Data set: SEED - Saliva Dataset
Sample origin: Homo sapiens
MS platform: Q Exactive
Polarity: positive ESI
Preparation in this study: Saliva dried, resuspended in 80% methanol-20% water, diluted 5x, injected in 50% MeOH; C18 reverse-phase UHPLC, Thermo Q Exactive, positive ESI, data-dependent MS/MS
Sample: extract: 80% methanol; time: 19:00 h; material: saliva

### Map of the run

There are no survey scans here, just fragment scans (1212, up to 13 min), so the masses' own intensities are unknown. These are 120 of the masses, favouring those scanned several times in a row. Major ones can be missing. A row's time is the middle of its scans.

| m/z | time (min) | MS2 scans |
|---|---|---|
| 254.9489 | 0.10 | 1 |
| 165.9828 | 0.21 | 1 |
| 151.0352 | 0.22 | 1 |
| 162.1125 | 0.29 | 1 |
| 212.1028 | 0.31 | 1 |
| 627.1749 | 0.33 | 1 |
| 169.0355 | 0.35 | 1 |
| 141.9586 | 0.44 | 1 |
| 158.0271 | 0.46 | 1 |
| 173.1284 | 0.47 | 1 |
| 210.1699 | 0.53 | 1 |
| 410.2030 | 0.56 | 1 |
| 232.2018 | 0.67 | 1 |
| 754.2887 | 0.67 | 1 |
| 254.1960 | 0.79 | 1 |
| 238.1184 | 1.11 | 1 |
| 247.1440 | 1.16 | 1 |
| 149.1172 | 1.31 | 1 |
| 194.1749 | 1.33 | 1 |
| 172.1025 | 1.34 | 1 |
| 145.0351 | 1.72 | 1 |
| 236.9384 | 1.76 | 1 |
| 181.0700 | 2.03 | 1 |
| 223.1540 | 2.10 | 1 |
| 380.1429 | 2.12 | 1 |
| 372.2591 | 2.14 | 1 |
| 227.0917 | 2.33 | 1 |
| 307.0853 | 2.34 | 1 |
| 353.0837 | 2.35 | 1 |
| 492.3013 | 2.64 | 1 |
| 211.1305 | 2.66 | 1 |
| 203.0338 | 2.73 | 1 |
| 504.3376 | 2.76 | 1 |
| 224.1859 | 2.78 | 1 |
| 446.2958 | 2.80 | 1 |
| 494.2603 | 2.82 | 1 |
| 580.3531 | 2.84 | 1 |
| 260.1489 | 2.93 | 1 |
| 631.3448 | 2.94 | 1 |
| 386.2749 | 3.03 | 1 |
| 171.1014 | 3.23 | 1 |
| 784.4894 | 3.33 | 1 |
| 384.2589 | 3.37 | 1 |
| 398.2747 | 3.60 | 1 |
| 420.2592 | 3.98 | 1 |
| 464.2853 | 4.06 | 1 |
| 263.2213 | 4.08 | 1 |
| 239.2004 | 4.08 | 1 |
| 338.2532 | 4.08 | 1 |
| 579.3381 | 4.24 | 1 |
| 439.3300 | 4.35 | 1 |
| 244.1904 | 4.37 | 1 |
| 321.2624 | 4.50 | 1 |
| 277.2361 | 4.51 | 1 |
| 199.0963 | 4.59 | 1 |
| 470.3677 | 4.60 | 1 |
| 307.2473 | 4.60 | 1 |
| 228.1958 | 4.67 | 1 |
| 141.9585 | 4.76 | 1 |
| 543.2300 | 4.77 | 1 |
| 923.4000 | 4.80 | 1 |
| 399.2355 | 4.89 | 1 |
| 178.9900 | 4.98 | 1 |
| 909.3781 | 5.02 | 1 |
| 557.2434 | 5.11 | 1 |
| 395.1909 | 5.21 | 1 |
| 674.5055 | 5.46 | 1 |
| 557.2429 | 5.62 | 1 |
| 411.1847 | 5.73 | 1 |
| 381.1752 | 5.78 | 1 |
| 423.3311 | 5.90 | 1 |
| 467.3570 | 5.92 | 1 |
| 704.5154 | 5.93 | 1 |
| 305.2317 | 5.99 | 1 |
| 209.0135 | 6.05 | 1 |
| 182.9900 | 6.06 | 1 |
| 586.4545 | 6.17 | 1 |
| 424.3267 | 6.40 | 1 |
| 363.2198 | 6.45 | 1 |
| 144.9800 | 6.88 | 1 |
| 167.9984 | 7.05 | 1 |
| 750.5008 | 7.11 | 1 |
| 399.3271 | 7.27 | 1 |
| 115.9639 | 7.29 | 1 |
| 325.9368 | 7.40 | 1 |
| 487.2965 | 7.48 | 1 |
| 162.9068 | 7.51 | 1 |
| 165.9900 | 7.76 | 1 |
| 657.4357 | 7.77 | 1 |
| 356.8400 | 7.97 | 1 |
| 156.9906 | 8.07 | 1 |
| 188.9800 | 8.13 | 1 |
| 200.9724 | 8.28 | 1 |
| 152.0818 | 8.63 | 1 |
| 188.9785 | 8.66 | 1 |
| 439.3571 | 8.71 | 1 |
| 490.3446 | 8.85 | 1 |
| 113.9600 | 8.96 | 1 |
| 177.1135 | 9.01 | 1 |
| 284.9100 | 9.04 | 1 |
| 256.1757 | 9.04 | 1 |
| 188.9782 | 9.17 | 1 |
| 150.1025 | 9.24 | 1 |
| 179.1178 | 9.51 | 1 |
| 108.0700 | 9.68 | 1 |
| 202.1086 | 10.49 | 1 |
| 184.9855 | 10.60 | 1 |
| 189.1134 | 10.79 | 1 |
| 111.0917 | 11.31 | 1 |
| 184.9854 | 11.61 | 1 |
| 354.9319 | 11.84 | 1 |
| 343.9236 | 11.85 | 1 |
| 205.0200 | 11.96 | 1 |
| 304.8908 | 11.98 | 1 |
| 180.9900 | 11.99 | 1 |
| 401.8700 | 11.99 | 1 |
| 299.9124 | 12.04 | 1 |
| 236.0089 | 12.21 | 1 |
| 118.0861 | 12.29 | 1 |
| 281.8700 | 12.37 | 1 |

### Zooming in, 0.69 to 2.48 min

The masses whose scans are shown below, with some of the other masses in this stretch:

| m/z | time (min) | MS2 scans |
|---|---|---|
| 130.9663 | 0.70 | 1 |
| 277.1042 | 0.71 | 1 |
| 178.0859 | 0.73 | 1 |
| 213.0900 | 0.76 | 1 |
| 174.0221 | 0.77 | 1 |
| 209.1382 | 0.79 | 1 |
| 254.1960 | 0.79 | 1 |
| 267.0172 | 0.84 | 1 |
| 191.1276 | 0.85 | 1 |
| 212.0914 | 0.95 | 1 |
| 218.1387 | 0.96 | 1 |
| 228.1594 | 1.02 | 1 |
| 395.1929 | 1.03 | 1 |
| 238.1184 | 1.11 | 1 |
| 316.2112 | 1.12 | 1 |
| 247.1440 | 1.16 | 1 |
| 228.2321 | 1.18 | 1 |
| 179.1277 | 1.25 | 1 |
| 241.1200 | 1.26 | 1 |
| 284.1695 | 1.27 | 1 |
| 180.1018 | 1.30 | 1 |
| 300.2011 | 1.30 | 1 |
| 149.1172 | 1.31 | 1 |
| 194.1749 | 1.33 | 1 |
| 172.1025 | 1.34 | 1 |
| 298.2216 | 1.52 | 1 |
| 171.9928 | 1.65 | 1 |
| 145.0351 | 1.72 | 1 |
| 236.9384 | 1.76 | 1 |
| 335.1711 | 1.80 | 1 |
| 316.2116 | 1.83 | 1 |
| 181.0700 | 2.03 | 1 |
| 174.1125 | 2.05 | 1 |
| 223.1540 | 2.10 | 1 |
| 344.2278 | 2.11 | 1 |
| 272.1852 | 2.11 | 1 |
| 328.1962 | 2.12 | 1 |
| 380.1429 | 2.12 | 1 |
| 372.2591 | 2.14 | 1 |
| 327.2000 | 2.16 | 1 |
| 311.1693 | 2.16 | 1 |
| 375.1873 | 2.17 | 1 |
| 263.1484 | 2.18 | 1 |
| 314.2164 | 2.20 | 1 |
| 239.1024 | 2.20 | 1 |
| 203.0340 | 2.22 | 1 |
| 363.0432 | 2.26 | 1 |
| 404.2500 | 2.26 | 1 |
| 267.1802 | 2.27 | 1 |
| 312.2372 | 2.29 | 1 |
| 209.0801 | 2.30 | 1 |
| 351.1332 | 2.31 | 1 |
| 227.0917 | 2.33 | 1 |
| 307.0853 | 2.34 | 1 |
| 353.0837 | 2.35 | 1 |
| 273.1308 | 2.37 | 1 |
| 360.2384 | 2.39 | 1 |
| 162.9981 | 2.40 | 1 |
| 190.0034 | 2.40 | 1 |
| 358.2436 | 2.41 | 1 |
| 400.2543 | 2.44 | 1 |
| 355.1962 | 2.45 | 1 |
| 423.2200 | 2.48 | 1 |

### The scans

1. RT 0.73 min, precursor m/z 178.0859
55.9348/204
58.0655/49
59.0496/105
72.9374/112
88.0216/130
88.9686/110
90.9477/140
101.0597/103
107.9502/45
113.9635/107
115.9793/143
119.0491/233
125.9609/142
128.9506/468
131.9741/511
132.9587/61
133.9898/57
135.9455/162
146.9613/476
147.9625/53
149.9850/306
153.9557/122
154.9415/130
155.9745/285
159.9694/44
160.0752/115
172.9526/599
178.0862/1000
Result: Ion formula C10H12NO2+; adduct and structure open. This scan alone may not settle the call. Some main peaks are unassigned, so the spectrum may be mixed.

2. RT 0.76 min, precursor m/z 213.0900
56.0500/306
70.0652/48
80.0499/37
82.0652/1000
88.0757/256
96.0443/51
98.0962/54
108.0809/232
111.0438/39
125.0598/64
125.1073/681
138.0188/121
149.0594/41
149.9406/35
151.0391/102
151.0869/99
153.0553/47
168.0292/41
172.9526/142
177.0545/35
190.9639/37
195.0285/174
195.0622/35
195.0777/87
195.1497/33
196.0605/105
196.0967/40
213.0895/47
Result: Formula candidates: C9H14ClN4+, score 0.77. The first would be C9H13ClN4 as [M+H]+. Assuming C9H14ClN4+: fragment formulas: 149.0594 C4H10ClN4+, 125.1073 C7H13N2+, 108.0809 C7H10N+, 98.0962 C6H12N+, 82.0652 C5H8N+, 70.0652 C4H8N+, 56.0500 C3H6N+.

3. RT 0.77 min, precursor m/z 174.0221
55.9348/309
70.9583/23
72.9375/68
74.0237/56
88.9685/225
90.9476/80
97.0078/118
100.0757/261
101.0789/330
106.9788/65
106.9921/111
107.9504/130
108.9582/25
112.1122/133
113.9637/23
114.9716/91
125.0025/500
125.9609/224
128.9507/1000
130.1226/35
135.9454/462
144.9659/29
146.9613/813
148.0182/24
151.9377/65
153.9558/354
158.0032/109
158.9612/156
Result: Likely inorganic or metal-containing ion. (p = 0.80)

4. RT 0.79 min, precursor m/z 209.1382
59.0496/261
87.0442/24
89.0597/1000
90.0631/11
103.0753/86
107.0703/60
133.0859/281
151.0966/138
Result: Ion formula C9H21O5+; adduct and structure open. (p = 1.00). Class: Organooxygen compounds.
Annotated peaks: 59.0496: C3H7O+ loss of C6H14O4; 89.0597: C4H9O2+ loss of C5H12O3; 103.0753: C5H11O2+ loss of C4H10O3; 107.0703: C4H11O3+ loss of C5H10O2; 133.0859: C6H13O3+ loss of C3H8O2; 151.0966: C6H15O4+ loss of C3H6O

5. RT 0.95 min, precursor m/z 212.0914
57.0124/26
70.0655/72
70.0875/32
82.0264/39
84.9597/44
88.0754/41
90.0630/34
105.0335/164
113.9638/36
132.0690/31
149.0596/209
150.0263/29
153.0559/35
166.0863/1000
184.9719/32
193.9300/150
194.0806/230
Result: Likely formula C10H13NO4 ([M+H]+, ion C10H14NO4+). (p = 0.87).
Annotated peaks: 70.0655: C4H8N+ loss of C6H6O4; 88.0754: C4H10NO+ loss of C6H4O3; 105.0335: C7H5O+ loss of C3H9NO3; 149.0596: C9H9O2+ loss of CH5NO2; 166.0863: C9H12NO2+ loss of CH2O2; 194.0806: C10H12NO3+ loss of H2O
Candidates for C10H13NO4 [M+H]+, with the chance of each: 0.11 methyldopa, CC(N)(Cc1ccc(O)c(O)c1)C(=O)O; 0.89 something else

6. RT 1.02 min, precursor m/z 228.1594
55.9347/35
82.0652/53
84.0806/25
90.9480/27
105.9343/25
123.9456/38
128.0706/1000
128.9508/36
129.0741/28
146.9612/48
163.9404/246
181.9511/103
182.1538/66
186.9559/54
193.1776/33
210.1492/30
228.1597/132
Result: Ion formula probably C12H22NO3+. The call may need more than this one scan. (p = 0.84).
Annotated peaks: 82.0652: C5H8N+ loss of C7H14O3; 128.0706: C6H10NO2+ loss of C6H12O; 182.1538: C11H20NO+ loss of CH2O2; 228.1597: precursor

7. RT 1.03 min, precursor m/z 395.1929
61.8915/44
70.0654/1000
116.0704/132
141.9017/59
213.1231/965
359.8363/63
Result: Likely formula C18H26N4O6 ([M+H]+, ion C18H27N4O6+). (p = 0.85). Class: Polypeptides.
Annotated peaks: 70.0654: C4H8N+; 116.0704: C5H10NO2+; 213.1231: C10H17N2O3+ loss of C8H10N2O3
Candidates, with the chance of each: 0.16 CC(NC(=O)C1CCC(=O)N1)C(=O)N1CCCC1C(=O)N1CCCC1C(=O)O as [M+H]+ (in silico); 0.03 CC(NC(=O)C(N)CCC(=O)O)C(=O)N1CCCC1C(=O)N1CCCC1C(=O)O as [M+H-H2O]+ (in silico); 0.81 something else

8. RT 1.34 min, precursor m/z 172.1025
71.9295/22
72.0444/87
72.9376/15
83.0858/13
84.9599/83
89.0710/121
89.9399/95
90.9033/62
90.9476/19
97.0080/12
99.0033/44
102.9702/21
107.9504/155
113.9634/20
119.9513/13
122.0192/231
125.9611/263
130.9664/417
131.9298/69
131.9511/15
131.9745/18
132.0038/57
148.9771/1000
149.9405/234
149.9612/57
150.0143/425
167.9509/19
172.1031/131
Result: Not annotated.

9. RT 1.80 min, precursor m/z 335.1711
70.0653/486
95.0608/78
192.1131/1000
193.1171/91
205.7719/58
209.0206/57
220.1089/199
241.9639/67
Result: Formula candidates: C16H23N4O4+, score 0.46. By mass alone: 95.0608 C5H7N2+, 70.0653 C4H8N+.

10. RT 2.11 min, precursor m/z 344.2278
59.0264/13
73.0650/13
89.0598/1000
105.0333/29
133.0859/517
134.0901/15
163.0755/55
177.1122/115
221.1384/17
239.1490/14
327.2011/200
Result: heptaethylene glycol, OCCOCCOCCOCCOCCOCCOCCO; C14H30O8, [M+NH4]+. No standard was run. (p = 0.96). Class: Organooxygen compounds.
Annotated peaks: 89.0598: C4H9O2+; 133.0859: C6H13O3+; 163.0755: C10H11O2+; 177.1122: C8H17O4+; 327.2011: C14H31O8+ loss of NH3
Candidates for C14H30O8 [M+NH4]+, with the chance of each: 0.96 heptaethylene glycol, OCCOCCOCCOCCOCCOCCOCCO; 0.04 something else

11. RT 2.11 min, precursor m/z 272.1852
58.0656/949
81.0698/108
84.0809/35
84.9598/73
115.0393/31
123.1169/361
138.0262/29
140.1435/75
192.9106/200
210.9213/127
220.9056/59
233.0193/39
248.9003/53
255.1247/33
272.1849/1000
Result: Likely formula C14H25NO4 ([M+H]+, ion C14H26NO4+). (p = 0.99).
Annotated peaks: 58.0656: C3H8N+; 81.0698: C6H9+ loss of C8H17NO4; 123.1169: C9H15+ loss of C5H11NO4; 140.1435: C9H18N+ loss of C5H8O4; 272.1849: precursor

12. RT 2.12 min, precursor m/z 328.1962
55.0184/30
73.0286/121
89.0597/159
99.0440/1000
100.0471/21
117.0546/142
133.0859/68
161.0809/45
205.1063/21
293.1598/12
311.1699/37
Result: [M+NH4]+ of C13H26O8; best candidate, uncertain: O=C(O)CCOCCOCCOCCOCCOCCO. (p = 0.58). Class: Carboxylic acids and derivatives.
Annotated peaks: 73.0286: C3H5O2+; 89.0597: C4H9O2+; 99.0440: C5H7O2+; 117.0546: C5H9O3+; 133.0859: C6H13O3+ loss of C7H17NO5; 161.0809: C7H13O4+
Candidates for C13H26O8 [M+NH4]+, with the chance of each: 0.58 O=C(O)CCOCCOCCOCCOCCOCCO; 0.42 something else

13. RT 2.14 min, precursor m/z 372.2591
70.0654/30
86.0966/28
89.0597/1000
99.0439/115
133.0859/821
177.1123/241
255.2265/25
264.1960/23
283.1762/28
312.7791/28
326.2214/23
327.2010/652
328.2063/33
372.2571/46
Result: Likely formula C16H34O8 ([M+NH4]+, ion C16H38NO8+). (p = 0.94). Class: Organooxygen compounds.
Annotated peaks: 89.0597: C4H9O2+; 99.0439: C5H7O2+; 133.0859: C6H13O3+; 177.1123: C8H17O4+; 327.2010: C14H31O8+ loss of C2H7N; 372.2571: precursor
Candidates for C16H34O8 [M+NH4]+, with the chance of each: 0.20 CCOCCOCCOCCOCCOCCOCCOCCO; 0.80 something else

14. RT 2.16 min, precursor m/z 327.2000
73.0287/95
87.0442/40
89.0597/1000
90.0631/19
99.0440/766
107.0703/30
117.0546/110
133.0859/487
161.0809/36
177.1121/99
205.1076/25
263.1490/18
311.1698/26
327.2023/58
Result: Appears at about the same time as scan 10, and the two masses fit one molecule, C14H30O8, as [M+NH4]+ there and [M+H]+ here. Likely heptaethylene glycol, OCCOCCOCCOCCOCCOCCOCCO (C14H30O8, [M+H]+). (p = 0.77). Class: Organooxygen compounds.
Annotated peaks: 73.0287: C3H5O2+; 89.0597: C4H9O2+; 99.0440: C5H7O2+; 117.0546: C5H9O3+; 133.0859: C6H13O3+ loss of C8H18O5; 177.1121: C8H17O4+ loss of C6H14O4; 327.2023: precursor
Candidates for C14H30O8 [M+H]+, with the chance of each: 0.77 heptaethylene glycol, OCCOCCOCCOCCOCCOCCOCCO; 0.23 something else

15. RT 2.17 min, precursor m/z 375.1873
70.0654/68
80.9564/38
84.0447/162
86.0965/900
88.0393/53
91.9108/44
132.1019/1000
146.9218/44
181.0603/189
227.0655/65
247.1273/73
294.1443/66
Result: [M+H]+ of C15H26N4O7; a weak lead is Gln-Asp-Ile, CCC(C)C(NC(=O)C(CC(=O)O)NC(=O)C(N)CCC(N)=O)C(=O)O or something close to it. (p = 0.51).
Annotated peaks: 70.0654: C4H8N+; 84.0447: C4H6NO+; 86.0965: C5H12N+; 88.0393: C3H6NO2+; 132.1019: C6H14NO2+; 181.0603: C8H9N2O3+ loss of C7H18N2O4; 227.0655: C9H11N2O5+ loss of C6H16N2O2; 294.1443: C14H20N3O4+

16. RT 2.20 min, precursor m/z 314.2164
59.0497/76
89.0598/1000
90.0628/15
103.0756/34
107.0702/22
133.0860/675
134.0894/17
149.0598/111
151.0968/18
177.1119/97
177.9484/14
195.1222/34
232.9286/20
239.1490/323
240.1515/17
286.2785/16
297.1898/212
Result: Likely formula C13H28O7 ([M+NH4]+, ion C13H32NO7+). (p = 0.98). Class: Organooxygen compounds.
Annotated peaks: 59.0497: C3H7O+; 89.0598: C4H9O2+; 133.0860: C6H13O3+; 149.0598: C9H9O2+; 239.1490: C10H23O6+ loss of C3H9NO

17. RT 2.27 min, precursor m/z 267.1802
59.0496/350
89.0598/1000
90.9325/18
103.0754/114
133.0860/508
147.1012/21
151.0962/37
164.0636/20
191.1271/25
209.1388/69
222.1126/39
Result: Ion formula C12H27O6+; adduct and structure open. (p = 1.00). Class: Organooxygen compounds.
Annotated peaks: 59.0496: C3H7O+; 89.0598: C4H9O2+ loss of C8H18O4; 103.0754: C5H11O2+ loss of C7H16O4; 133.0860: C6H13O3+ loss of C6H14O3; 209.1388: C9H21O5+ loss of C3H6O

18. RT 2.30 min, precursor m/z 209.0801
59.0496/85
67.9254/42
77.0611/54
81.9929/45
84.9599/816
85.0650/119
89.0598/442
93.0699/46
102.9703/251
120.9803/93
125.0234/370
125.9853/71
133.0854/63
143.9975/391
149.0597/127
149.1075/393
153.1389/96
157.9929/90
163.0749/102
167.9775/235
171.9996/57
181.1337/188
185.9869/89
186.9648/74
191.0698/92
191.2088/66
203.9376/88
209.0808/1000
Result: Ion formula C11H13O4+; adduct and structure open. This scan alone may not settle the call. Some main peaks are unassigned, so the spectrum may be mixed.

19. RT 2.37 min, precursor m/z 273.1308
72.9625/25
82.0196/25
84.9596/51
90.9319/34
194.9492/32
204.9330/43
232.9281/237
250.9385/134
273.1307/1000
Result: Likely inorganic or metal-containing ion. (p = 0.80)

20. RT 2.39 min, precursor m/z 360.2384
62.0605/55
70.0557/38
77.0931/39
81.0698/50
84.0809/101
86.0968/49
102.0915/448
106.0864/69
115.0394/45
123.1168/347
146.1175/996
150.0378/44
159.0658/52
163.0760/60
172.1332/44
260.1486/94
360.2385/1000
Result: Likely formula C18H33NO6 ([M+H]+, ion C18H34NO6+). (p = 0.98).
Annotated peaks: 62.0605: C2H8NO+; 81.0698: C6H9+; 84.0809: C5H10N+; 86.0968: C5H12N+; 102.0915: C5H12NO+; 106.0864: C4H12NO2+; 115.0394: C5H7O3+; 123.1168: C9H15+; 146.1175: C7H16NO2+; 159.0658: C7H11O4+; 163.0760: C10H11O2+; 172.1332: C9H18NO2+ loss of C9H16O4; 260.1486: C12H22NO5+ loss of C6H12O; 360.2385: precursor
Candidates for C18H33NO6 [M+H]+, with the chance of each: 0.04 COC(=O)CCC(=O)OC1CC(C)(C)N(OCC(C)(C)O)C(C)(C)C1; 0.03 CC(C)(O)CON1C(C)(C)CC(OC(=O)CCCC(=O)O)CC1(C)C; 0.03 CC1(C)CC(O)CC(C)(C)N1CCOCCOC(=O)CCCC(=O)O (in silico); 0.90 something else

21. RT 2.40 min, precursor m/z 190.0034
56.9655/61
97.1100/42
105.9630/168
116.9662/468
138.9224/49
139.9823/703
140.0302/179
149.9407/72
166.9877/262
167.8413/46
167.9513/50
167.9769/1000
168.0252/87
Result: Likely inorganic or metal-containing ion. (p = 0.80)

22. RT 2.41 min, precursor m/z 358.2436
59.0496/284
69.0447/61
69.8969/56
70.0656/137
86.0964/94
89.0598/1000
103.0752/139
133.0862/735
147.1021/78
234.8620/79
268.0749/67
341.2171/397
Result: Likely COCCOCCOCCOCCOCCOCCOCCO (C15H32O8, [M+NH4]+). (p = 0.76). Class: Organooxygen compounds.
Annotated peaks: 59.0496: C3H7O+; 89.0598: C4H9O2+; 103.0752: C5H11O2+; 133.0862: C6H13O3+; 147.1021: C7H15O3+; 341.2171: C15H33O8+ loss of NH3
Candidates for C15H32O8 [M+NH4]+, with the chance of each: 0.76 COCCOCCOCCOCCOCCOCCOCCO; 0.24 something else

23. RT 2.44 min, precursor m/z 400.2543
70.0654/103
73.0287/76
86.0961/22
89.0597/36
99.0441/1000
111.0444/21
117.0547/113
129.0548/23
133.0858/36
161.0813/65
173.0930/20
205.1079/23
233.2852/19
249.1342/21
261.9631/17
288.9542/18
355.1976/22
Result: Ion formula probably C17H38NO9+. Another ion of the same compound would help confirm this. (p = 0.59).
Annotated peaks: 70.0654: C4H8N+; 73.0287: C3H5O2+; 99.0441: C5H7O2+; 117.0547: C5H9O3+; 161.0813: C7H13O4+

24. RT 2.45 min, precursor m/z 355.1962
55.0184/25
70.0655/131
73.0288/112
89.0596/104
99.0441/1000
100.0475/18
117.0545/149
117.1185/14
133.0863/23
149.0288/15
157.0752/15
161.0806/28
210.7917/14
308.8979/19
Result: By mass alone: 117.0545 C5H9O3+, 99.0441 C5H7O2+, 89.0596 C4H9O2+, 73.0288 C3H5O2+, 70.0655 C4H8N+.

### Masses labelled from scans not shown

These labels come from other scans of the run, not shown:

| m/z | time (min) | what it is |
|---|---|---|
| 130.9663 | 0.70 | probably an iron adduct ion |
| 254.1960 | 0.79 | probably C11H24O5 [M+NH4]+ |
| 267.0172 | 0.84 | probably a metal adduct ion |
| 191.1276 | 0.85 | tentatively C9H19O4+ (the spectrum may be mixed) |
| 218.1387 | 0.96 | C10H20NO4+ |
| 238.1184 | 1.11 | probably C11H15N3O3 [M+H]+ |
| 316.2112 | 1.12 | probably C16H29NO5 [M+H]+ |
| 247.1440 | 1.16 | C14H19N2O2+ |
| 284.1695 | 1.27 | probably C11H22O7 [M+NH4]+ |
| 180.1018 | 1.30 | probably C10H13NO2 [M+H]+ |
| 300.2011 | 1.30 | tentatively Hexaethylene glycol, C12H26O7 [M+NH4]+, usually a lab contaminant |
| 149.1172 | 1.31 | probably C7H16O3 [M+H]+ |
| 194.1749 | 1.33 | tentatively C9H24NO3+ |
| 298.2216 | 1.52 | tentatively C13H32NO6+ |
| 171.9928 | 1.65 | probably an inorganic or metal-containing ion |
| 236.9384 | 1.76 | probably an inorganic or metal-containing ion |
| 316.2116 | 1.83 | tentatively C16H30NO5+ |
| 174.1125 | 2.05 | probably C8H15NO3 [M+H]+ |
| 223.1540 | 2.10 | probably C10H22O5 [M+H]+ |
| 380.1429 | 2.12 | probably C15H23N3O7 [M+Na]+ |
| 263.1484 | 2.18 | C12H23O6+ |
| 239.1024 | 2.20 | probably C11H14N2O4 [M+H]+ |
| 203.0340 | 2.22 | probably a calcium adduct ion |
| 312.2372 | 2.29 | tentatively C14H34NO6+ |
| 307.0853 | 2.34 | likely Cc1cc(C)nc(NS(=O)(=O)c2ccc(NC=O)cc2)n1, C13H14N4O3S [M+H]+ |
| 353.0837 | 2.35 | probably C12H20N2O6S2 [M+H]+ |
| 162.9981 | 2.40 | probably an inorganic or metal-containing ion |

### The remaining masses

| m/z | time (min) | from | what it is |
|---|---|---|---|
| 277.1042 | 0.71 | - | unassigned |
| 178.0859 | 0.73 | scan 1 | probably C10H12NO2+ (the spectrum may be mixed) |
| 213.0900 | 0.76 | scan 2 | unassigned |
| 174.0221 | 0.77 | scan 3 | probably an inorganic or metal-containing ion |
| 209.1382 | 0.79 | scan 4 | C9H21O5+ |
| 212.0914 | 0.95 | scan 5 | probably C10H13NO4 [M+H]+ |
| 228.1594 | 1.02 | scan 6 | tentatively C12H22NO3+ |
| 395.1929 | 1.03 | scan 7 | probably C18H26N4O6 [M+H]+ |
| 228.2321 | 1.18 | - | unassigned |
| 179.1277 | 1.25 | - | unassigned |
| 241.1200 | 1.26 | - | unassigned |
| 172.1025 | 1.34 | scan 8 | unassigned |
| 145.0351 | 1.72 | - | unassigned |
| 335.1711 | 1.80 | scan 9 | unassigned |
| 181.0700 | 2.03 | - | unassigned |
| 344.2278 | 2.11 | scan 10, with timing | probably [M+NH4]+ of the molecule that gives 327.2000 (likely heptaethylene glycol), usually a lab contaminant |
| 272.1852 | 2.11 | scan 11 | probably C14H25NO4 [M+H]+ |
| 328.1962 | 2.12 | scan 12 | tentatively O=C(O)CCOCCOCCOCCOCCOCCO, C13H26O8 [M+NH4]+, usually a lab contaminant |
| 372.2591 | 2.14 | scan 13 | probably C16H34O8 [M+NH4]+, in a PEG-type series, so probably a contaminant |
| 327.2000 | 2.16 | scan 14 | likely heptaethylene glycol, C14H30O8 [M+H]+, usually a lab contaminant |
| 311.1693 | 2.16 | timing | probably [M+H]+ of the molecule that gives 328.1962 (tentatively O=C(O)CCOCCOCCOCCOCCOCCO), usually a lab contaminant |
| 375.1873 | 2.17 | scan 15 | tentatively Gln-Asp-Ile or an isomer, C15H26N4O7 [M+H]+ |
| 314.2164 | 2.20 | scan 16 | probably C13H28O7 [M+NH4]+ |
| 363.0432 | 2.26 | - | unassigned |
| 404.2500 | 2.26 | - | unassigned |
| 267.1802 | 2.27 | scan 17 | C12H27O6+ |
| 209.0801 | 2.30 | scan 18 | probably C11H13O4+ (the spectrum may be mixed) |
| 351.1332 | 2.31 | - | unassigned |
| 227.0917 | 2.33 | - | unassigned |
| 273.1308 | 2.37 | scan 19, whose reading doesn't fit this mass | unassigned |
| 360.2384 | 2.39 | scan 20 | probably C18H33NO6 [M+H]+ |
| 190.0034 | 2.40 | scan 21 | probably an inorganic or metal-containing ion |
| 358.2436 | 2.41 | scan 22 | likely COCCOCCOCCOCCOCCOCCOCCO, C15H32O8 [M+NH4]+, usually a lab contaminant |
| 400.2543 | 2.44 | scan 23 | tentatively C17H38NO9+ |
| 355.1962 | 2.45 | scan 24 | unassigned |
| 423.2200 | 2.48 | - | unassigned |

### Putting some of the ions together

- At 2.12 min, 2 masses probably come from one molecule, tentatively O=C(O)CCOCCOCCOCCOCCOCCO (C13H26O8), usually a lab contaminant: 328.1962 [M+NH4]+ and 311.1693 [M+H]+.
- At 2.16 min, 2 masses probably come from one molecule, likely heptaethylene glycol (C14H30O8), usually a lab contaminant: 327.2000 [M+H]+ and 344.2278 [M+NH4]+.